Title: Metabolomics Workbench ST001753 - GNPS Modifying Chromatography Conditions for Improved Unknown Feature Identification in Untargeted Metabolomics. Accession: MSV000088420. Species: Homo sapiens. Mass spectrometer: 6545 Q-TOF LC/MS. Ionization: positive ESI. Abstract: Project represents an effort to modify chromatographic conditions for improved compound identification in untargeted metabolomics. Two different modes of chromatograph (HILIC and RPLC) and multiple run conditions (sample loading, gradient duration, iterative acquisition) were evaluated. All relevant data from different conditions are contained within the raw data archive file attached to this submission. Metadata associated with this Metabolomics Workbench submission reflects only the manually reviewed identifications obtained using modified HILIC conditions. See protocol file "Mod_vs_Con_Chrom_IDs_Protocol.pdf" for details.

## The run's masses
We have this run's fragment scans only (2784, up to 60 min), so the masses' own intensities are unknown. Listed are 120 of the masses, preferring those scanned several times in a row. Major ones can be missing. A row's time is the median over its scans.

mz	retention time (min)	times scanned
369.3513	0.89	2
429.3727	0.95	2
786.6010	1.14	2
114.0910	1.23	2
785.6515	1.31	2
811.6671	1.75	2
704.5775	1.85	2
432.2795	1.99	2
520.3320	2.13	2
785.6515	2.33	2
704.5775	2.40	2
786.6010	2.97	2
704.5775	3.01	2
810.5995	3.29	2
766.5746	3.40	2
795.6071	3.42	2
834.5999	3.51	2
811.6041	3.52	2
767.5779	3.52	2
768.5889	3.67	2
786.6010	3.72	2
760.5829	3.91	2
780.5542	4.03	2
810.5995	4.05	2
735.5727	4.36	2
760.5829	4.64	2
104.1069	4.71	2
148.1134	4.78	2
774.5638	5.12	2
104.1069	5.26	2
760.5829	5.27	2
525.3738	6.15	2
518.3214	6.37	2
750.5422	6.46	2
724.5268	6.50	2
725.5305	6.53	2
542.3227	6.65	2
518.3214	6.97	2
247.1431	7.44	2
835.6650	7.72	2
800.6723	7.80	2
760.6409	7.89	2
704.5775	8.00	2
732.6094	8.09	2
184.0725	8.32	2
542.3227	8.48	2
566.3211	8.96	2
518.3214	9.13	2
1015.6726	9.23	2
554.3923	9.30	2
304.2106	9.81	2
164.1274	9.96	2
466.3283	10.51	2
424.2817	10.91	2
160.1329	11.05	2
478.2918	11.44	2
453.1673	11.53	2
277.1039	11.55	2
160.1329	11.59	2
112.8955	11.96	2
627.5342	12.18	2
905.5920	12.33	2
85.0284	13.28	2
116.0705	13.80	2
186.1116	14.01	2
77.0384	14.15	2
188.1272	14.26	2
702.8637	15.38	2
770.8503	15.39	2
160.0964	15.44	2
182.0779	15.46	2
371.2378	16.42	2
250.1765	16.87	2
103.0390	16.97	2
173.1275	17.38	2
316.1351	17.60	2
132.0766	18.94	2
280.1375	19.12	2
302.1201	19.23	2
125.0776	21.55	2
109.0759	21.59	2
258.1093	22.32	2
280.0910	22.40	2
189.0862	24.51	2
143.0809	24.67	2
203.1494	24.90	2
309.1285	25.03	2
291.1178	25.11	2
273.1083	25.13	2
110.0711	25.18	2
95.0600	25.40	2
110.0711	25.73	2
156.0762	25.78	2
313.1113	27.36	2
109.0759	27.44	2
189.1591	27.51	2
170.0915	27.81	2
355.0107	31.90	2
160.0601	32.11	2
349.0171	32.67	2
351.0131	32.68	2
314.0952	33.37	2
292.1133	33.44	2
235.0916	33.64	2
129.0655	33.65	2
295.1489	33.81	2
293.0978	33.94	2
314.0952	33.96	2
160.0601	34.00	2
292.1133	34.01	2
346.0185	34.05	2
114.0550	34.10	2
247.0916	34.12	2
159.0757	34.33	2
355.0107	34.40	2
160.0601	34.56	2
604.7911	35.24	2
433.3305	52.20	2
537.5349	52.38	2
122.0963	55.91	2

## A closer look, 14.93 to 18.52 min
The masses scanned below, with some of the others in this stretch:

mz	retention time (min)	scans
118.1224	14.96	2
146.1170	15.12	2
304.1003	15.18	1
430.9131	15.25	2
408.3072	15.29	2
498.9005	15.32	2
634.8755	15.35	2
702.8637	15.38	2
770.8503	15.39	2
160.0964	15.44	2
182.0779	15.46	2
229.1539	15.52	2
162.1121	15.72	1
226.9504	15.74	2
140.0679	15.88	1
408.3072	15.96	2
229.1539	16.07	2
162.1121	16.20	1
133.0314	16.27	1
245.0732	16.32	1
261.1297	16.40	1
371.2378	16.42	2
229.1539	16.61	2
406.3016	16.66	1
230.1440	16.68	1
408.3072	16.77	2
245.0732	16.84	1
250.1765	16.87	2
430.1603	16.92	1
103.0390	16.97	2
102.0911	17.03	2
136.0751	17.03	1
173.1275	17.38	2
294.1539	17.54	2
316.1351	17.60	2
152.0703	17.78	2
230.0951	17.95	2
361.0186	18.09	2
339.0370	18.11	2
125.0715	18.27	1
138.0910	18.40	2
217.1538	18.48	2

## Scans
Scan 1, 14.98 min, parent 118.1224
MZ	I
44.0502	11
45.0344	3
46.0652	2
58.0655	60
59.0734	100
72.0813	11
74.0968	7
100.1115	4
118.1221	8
Likely N,N-Diethylethanolamine, CCN(CC)CCO (C6H15NO, [M+H]+).
Candidates for C6H15NO [M+H]+, with the chance of each: 0.80 N,N-Diethylethanolamine, CCN(CC)CCO | 0.20 something else
Peaks: m/z 118.1221 C6H16NO+ (precursor) | m/z 100.1115 C6H14N+ (H2O lost) | m/z 74.0968 C4H12N+ (C2H4O lost) | m/z 72.0813 C4H10N+ (C2H6O lost) | m/z 58.0655 C3H8N+ (C3H8O lost) | m/z 44.0502 C2H6N+ (C4H10O lost)

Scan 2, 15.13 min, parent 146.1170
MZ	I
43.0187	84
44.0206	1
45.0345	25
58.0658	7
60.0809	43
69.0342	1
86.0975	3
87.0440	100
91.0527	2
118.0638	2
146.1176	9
Likely formula C7H16NO2 ([M]+, ion C7H16NO2+).
Candidates for C7H16NO2 [M]+, with the chance of each: 0.31 Deoxycarnitine, C[N+](C)(C)CCCC(=O)O | 0.10 Acetylcholine, CC(=O)OCC[N+](C)(C)C | 0.59 something else
Peaks: m/z 146.1176 C7H16NO2+ (precursor) | m/z 87.0440 C4H7O2+ (C3H9N lost) | m/z 60.0809 C3H10N+ (C4H6O2 lost) | m/z 58.0658 C3H8N+ (C4H8O2 lost) | m/z 43.0187 C2H3O+ (C5H13NO lost)

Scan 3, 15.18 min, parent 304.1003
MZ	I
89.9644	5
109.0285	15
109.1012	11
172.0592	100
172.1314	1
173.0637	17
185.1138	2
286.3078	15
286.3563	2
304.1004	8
Neutral losses: C5H8O4 to 172.0592. By mass alone: 109.1012 C8H13+, 109.0285 C6H5O2+.

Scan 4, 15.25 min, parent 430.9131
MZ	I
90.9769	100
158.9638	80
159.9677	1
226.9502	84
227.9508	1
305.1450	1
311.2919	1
Reads as salt cluster ion.

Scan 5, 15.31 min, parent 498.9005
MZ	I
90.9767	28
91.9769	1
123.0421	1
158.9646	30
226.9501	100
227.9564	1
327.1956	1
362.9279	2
Reads as salt cluster ion.

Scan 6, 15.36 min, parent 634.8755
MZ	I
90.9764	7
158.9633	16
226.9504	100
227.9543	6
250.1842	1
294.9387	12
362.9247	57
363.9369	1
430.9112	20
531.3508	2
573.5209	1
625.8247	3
Reads as salt cluster ion.

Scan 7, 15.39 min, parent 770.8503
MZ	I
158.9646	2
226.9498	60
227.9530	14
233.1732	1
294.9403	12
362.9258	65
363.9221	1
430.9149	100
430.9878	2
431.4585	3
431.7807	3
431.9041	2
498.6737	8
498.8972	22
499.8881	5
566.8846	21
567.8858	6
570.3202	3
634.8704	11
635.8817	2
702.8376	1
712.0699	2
Reads as salt cluster ion.

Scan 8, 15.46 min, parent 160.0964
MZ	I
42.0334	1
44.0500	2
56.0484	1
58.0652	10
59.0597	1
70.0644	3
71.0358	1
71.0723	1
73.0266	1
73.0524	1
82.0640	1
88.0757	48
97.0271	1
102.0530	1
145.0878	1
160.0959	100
[M+H]+ of C7H13NO3; a weak lead is Betonicine, C[N+]1(C)CC(O)CC1C(=O)[O-] or something close to it.
Candidates for C7H13NO3 [M+H]+, with the chance of each: 0.45 Betonicine, C[N+]1(C)CC(O)CC1C(=O)[O-] | 0.55 something else
Peaks: m/z 160.0959 C7H14NO3+ (precursor) | m/z 88.0757 C4H10NO+ (C3H4O2 lost) | m/z 70.0644 C4H8N+ (C3H6O3 lost) | m/z 58.0652 C3H8N+ (C4H6O3 lost)

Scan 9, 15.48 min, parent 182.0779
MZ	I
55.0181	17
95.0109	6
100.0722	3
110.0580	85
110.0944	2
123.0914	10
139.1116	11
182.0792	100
Appears at about the same time as scan 8, and together they fit one molecule, C7H13NO3, as [M+H]+ there and [M+Na]+ here. So this ion is probably C7H13NNaO3+.
Peaks: m/z 182.0792 C7H13NNaO3+ (precursor) | m/z 110.0580 C4H9NNaO+ (C3H4O2 lost) | m/z 95.0109 C3H4NaO2+ (C4H9NO lost) | m/z 55.0181 C3H3O+ (C4H10NNaO2 lost)

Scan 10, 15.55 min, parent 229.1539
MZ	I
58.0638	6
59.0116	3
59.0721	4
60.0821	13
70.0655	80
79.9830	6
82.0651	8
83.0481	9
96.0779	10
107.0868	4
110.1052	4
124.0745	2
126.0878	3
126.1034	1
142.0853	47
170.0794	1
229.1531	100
Composition C11H21N2O3+; not identified further.
Peaks: m/z 229.1531 C11H21N2O3+ (precursor) | m/z 142.0853 C7H12NO2+ (C4H9NO lost) | m/z 83.0481 C5H7O+ (C6H14N2O2 lost) | m/z 82.0651 C5H8N+ (C6H13NO3 lost) | m/z 70.0655 C4H8N+ (C7H13NO3 lost)

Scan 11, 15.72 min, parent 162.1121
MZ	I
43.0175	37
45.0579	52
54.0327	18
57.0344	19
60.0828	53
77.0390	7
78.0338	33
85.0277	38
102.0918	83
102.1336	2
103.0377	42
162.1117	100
Composition C7H16NO3+; not identified further.
Peaks: m/z 162.1117 C7H16NO3+ (precursor) | m/z 103.0377 C4H7O3+ (C3H9N lost) | m/z 102.0918 C5H12NO+ (C2H4O2 lost) | m/z 85.0277 C4H5O2+ | m/z 78.0338 C5H4N+ | m/z 77.0390 C6H5+ | m/z 57.0344 C3H5O+ (C4H11NO2 lost) | m/z 54.0327 C3H4N+ | m/z 43.0175 C2H3O+ (C5H13NO2 lost)

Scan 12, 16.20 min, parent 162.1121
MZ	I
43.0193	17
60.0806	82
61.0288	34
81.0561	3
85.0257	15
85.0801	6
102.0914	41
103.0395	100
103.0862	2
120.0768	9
Composition C7H16NO3+; not identified further.
Peaks: m/z 103.0395 C4H7O3+ (C3H9N lost) | m/z 102.0914 C5H12NO+ (C2H4O2 lost) | m/z 61.0288 C2H5O2+ (C5H11NO lost) | m/z 60.0806 C3H10N+ (C4H6O3 lost)

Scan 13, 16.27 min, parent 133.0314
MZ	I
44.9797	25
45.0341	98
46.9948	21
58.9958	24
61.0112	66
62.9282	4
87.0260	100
Tentative composition C5H9O2S+.
Candidates for C5H8O2S [M+H]+, with the chance of each: 0.13 2,4-dimethyl-1,3-oxathiolan-5-one, CC1OC(=O)C(C)S1 | 0.04 THTC, O=C(O)C1CCCS1 | 0.83 something else
Peaks: m/z 87.0260 C4H7S+ (CH2O2 lost) | m/z 61.0112 C2H5S+ (C3H4O2 lost) | m/z 58.9958 C2H3S+ (C3H6O2 lost) | m/z 46.9948 CH3S+ (C4H6O2 lost) | m/z 45.0341 C2H5O+ (C3H4OS lost) | m/z 44.9797 CHS+ (C4H8O2 lost)

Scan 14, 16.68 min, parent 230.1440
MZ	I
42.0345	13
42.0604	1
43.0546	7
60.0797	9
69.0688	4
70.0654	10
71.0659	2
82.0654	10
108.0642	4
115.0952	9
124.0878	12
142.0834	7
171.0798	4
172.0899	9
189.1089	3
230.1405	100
By mass alone: 82.0654 C5H8N+, 70.0654 C4H8N+, 43.0546 C3H7+, 42.0345 C2H4N+. Possible markers: 70.0654 (proline immonium).

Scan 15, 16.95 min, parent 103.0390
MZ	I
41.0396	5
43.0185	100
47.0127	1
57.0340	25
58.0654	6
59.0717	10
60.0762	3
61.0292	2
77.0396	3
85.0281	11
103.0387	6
Composition C4H7O3+; not identified further. May be an in-source fragment.
Peaks: m/z 103.0387 C4H7O3+ (precursor) | m/z 85.0281 C4H5O2+ (H2O lost) | m/z 57.0340 C3H5O+ (CH2O2 lost) | m/z 43.0185 C2H3O+ (C2H4O2 lost)

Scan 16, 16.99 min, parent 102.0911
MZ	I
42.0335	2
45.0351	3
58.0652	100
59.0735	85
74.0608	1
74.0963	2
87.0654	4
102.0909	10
Composition C5H12NO+; not identified further. Likely class: Organonitrogen compounds.
Peaks: m/z 102.0909 C5H12NO+ (precursor) | m/z 58.0652 C3H8N+ (C2H4O lost)

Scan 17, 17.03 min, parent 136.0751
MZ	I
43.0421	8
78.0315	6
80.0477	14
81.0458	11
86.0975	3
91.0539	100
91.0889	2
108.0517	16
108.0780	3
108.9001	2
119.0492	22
Tentative composition C8H10NO+. May be an in-source fragment.
Peaks: m/z 119.0492 C8H7O+ (NH3 lost) | m/z 91.0539 C7H7+ (CH3NO lost)

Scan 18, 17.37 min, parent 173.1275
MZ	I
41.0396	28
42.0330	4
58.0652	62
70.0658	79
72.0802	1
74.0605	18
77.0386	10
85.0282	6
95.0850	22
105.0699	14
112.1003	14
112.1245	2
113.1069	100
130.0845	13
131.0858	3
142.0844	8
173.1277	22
Likely formula C8H16N2O2 ([M+H]+, ion C8H17N2O2+).
Candidates for C8H16N2O2 [M+H]+, with the chance of each: 0.41 2-(1,4-dimethylpiperazin-2-yl)acetic acid, CN1CCN(C)C(CC(=O)O)C1 | 0.59 something else
Peaks: m/z 173.1277 C8H17N2O2+ (precursor) | m/z 113.1069 C6H13N2+ (C2H4O2 lost) | m/z 95.0850 C7H11+ (CH6N2O2 lost) | m/z 85.0282 C4H5O2+ (C4H12N2 lost) | m/z 77.0386 C6H5+ | m/z 74.0605 C3H8NO+ (C5H9NO lost) | m/z 70.0658 C4H8N+ (C4H9NO2 lost) | m/z 58.0652 C3H8N+ (C5H9NO2 lost) | m/z 42.0330 C2H4N+ (C6H13NO2 lost)

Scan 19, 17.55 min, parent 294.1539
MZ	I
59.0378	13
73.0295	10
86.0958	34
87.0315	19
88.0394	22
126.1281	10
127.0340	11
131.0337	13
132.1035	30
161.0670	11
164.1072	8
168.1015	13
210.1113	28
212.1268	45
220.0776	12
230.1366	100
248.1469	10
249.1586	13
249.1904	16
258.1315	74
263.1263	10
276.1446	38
Composition C12H24NO7+; not identified further.
Peaks: m/z 276.1446 C12H22NO6+ (H2O lost) | m/z 258.1315 C12H20NO5+ (2 H2O lost) | m/z 212.1268 C11H18NO3+ | m/z 210.1113 C11H16NO3+ | m/z 168.1015 C9H14NO2+ | m/z 164.1072 C10H14NO+ | m/z 131.0337 C5H7O4+ (C7H17NO3 lost) | m/z 126.1281 C8H16N+ (C4H8O7 lost) | m/z 88.0394 C3H6NO2+ | m/z 86.0958 C5H12N+

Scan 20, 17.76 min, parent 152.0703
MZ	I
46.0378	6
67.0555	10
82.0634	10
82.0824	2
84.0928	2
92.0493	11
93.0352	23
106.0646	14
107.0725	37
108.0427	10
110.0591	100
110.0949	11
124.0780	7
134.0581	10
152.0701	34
Likely formula C8H9NO2 ([M+H]+, ion C8H10NO2+).
Candidates for C8H9NO2 [M+H]+, with the chance of each: 0.10 N-[(E)-2-(furan-3-yl)ethenyl]acetamide, CC(=O)NC=Cc1ccoc1 | 0.05 Acetaminophen, CC(=O)Nc1ccc(O)cc1 | 0.04 3-Acetamidophenol, CC(=O)Nc1cccc(O)c1 | 0.81 something else
Peaks: m/z 152.0701 C8H10NO2+ (precursor) | m/z 110.0591 C6H8NO+ (C2H2O lost) | m/z 107.0725 C7H9N+• | m/z 106.0646 C7H8N+ (CH2O2 lost) | m/z 92.0493 C6H6N+ (C2H4O2 lost)

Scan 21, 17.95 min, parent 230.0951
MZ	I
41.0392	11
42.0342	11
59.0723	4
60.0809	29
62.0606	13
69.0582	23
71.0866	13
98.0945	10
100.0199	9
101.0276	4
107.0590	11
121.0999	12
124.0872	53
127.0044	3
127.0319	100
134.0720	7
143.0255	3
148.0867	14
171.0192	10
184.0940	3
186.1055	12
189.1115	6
Composition C9H16N3O2S+; not identified further.
Peaks: m/z 186.1055 C8H16N3S+ (CO2 lost) | m/z 148.0867 C8H10N3+ | m/z 127.0319 C5H7N2S+ (C4H9NO2 lost) | m/z 124.0872 C6H10N3+ (C3H6O2S lost) | m/z 62.0606 C2H8NO+ (C7H8N2OS lost) | m/z 60.0809 C3H10N+ (C6H6N2O2S lost) | m/z 42.0342 C2H4N+ (C7H12N2O2S lost) | m/z 41.0392 C3H5+ (C6H11N3O2S lost)

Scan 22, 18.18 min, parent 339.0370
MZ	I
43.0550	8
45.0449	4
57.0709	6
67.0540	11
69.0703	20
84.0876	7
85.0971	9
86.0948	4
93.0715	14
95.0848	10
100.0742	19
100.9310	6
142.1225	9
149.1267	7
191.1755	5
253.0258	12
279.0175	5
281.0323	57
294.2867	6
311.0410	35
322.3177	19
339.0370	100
Neutral losses: CO to 311.0410. By mass alone: 95.0848 C7H11+, 69.0703 C5H9+, 67.0540 C5H7+, 43.0550 C3H7+.

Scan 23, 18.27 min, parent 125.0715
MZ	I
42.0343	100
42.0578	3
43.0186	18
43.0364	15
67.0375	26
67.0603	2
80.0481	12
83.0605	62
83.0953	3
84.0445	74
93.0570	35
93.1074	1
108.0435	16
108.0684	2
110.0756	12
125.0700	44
Tentative composition C6H9N2O+. This scan alone may not settle the call.
Peaks: m/z 125.0700 C6H9N2O+ (precursor) | m/z 108.0435 C6H6NO+ (NH3 lost) | m/z 84.0445 C4H6NO+ (C2H3N lost) | m/z 83.0605 C4H7N2+ (C2H2O lost) | m/z 43.0186 C2H3O+ (C4H6N2 lost) | m/z 42.0343 C2H4N+ (C4H5NO lost)

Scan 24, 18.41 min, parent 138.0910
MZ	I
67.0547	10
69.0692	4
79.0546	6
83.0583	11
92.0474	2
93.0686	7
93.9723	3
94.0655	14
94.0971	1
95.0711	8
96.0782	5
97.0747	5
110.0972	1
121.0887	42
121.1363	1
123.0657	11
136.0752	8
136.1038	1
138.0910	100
Composition C8H12NO+; not identified further. This scan alone may not settle the call.
Candidates, with the chance of each: 0.23 2,4,6-Trimethylpyridine 1-oxide, Cc1cc(C)[n+]([O-])c(C)c1 as [M+H]+ | 0.12 1-hydroxy-2,4,5-trimethylpyridin-1-ium, Cc1cc(C)[n+](O)cc1C as [M]+ | 0.09 1-hydroxy-2,3,6-trimethylpyridin-1-ium, Cc1ccc(C)[n+](O)c1C as [M]+ | 0.06 1-hydroxy-2,3,4-trimethylpyridin-1-ium, Cc1cc[n+](O)c(C)c1C as [M]+ | 0.04 2,3,5-trimethyl-1-oxidopyridin-1-ium, Cc1cc(C)c(C)[n+]([O-])c1 as [M+H]+ | 0.46 something else
Peaks: m/z 138.0910 C8H12NO+ (precursor) | m/z 121.0887 C8H11N+• | m/z 94.0655 C6H8N+ (C2H4O lost) | m/z 79.0546 C6H7+ (C2H5NO lost) | m/z 69.0692 C5H9+ (C3H3NO lost) | m/z 67.0547 C5H7+ (C3H5NO lost)

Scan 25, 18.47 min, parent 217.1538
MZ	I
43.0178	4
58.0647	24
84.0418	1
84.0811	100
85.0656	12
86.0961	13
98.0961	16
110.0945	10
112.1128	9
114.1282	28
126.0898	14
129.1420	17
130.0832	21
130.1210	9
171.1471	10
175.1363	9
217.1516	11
Likely formula C10H20N2O3 ([M+H]+, ion C10H21N2O3+). Likely class: Carboxylic acids and derivatives.
Candidates for C10H20N2O3 [M+H]+, with the chance of each: 0.52 N2-acetyl,N6,N6-dimethyllysine, CC(=O)NC(CCCCN(C)C)C(=O)O | 0.48 something else
Peaks: m/z 114.1282 C7H16N+ (C3H5NO3 lost) | m/z 112.1128 C7H14N+ (C3H7NO3 lost) | m/z 98.0961 C6H12N+ (C4H9NO3 lost) | m/z 86.0961 C5H12N+ (C5H9NO3 lost) | m/z 85.0656 C5H9O+ (C5H12N2O2 lost) | m/z 84.0811 C5H10N+ (C5H11NO3 lost) | m/z 58.0647 C3H8N+ (C7H13NO3 lost)

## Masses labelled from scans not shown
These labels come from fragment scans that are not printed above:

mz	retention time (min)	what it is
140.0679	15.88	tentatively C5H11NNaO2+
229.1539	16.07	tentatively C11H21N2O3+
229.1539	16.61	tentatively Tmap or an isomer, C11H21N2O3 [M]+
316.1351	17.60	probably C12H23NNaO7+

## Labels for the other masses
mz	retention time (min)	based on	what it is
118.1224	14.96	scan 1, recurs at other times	likely N,N-Diethylethanolamine, C6H15NO [M+H]+, usually a lab contaminant (perhaps background, or a peak's tail)
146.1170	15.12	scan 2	probably C7H16NO2 [M]+
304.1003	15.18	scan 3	unknown
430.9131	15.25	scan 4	probably a salt cluster ion
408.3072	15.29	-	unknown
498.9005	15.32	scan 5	probably a salt cluster ion
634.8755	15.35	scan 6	probably a salt cluster ion
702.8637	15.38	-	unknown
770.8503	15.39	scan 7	probably a salt cluster ion
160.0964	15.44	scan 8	tentatively Betonicine or an isomer, C7H13NO3 [M+H]+
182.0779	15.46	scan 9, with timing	probably [M+Na]+ of the molecule that gives 160.0964 (tentatively Betonicine or an isomer)
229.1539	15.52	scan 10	C11H21N2O3+
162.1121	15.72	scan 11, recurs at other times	C7H16NO3+ (perhaps background, or a peak's tail)
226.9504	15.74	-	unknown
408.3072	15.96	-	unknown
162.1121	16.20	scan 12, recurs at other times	C7H16NO3+ (perhaps background, or a peak's tail)
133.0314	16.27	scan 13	tentatively C5H9O2S+
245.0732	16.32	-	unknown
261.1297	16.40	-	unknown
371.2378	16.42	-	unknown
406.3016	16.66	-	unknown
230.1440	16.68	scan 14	unknown
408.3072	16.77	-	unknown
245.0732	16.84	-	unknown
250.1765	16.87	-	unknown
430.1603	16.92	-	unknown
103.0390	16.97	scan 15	C4H7O3+
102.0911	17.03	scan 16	C5H12NO+
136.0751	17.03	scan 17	tentatively C8H10NO+
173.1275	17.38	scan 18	probably C8H16N2O2 [M+H]+
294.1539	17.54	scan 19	C12H24NO7+
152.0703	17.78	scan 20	probably C8H9NO2 [M+H]+
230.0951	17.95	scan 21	C9H16N3O2S+
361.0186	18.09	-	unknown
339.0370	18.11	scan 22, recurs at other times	unknown (perhaps background, or a peak's tail)
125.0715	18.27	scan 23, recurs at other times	tentatively C6H9N2O+ (perhaps background, or a peak's tail)
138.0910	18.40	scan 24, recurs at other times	probably C8H12NO+ (perhaps background, or a peak's tail)
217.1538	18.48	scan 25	probably C10H20N2O3 [M+H]+

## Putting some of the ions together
- At 15.44 min, 2 masses probably come from one molecule, tentatively Betonicine or an isomer (C7H13NO3): 160.0964 [M+H]+ and 182.0779 [M+Na]+.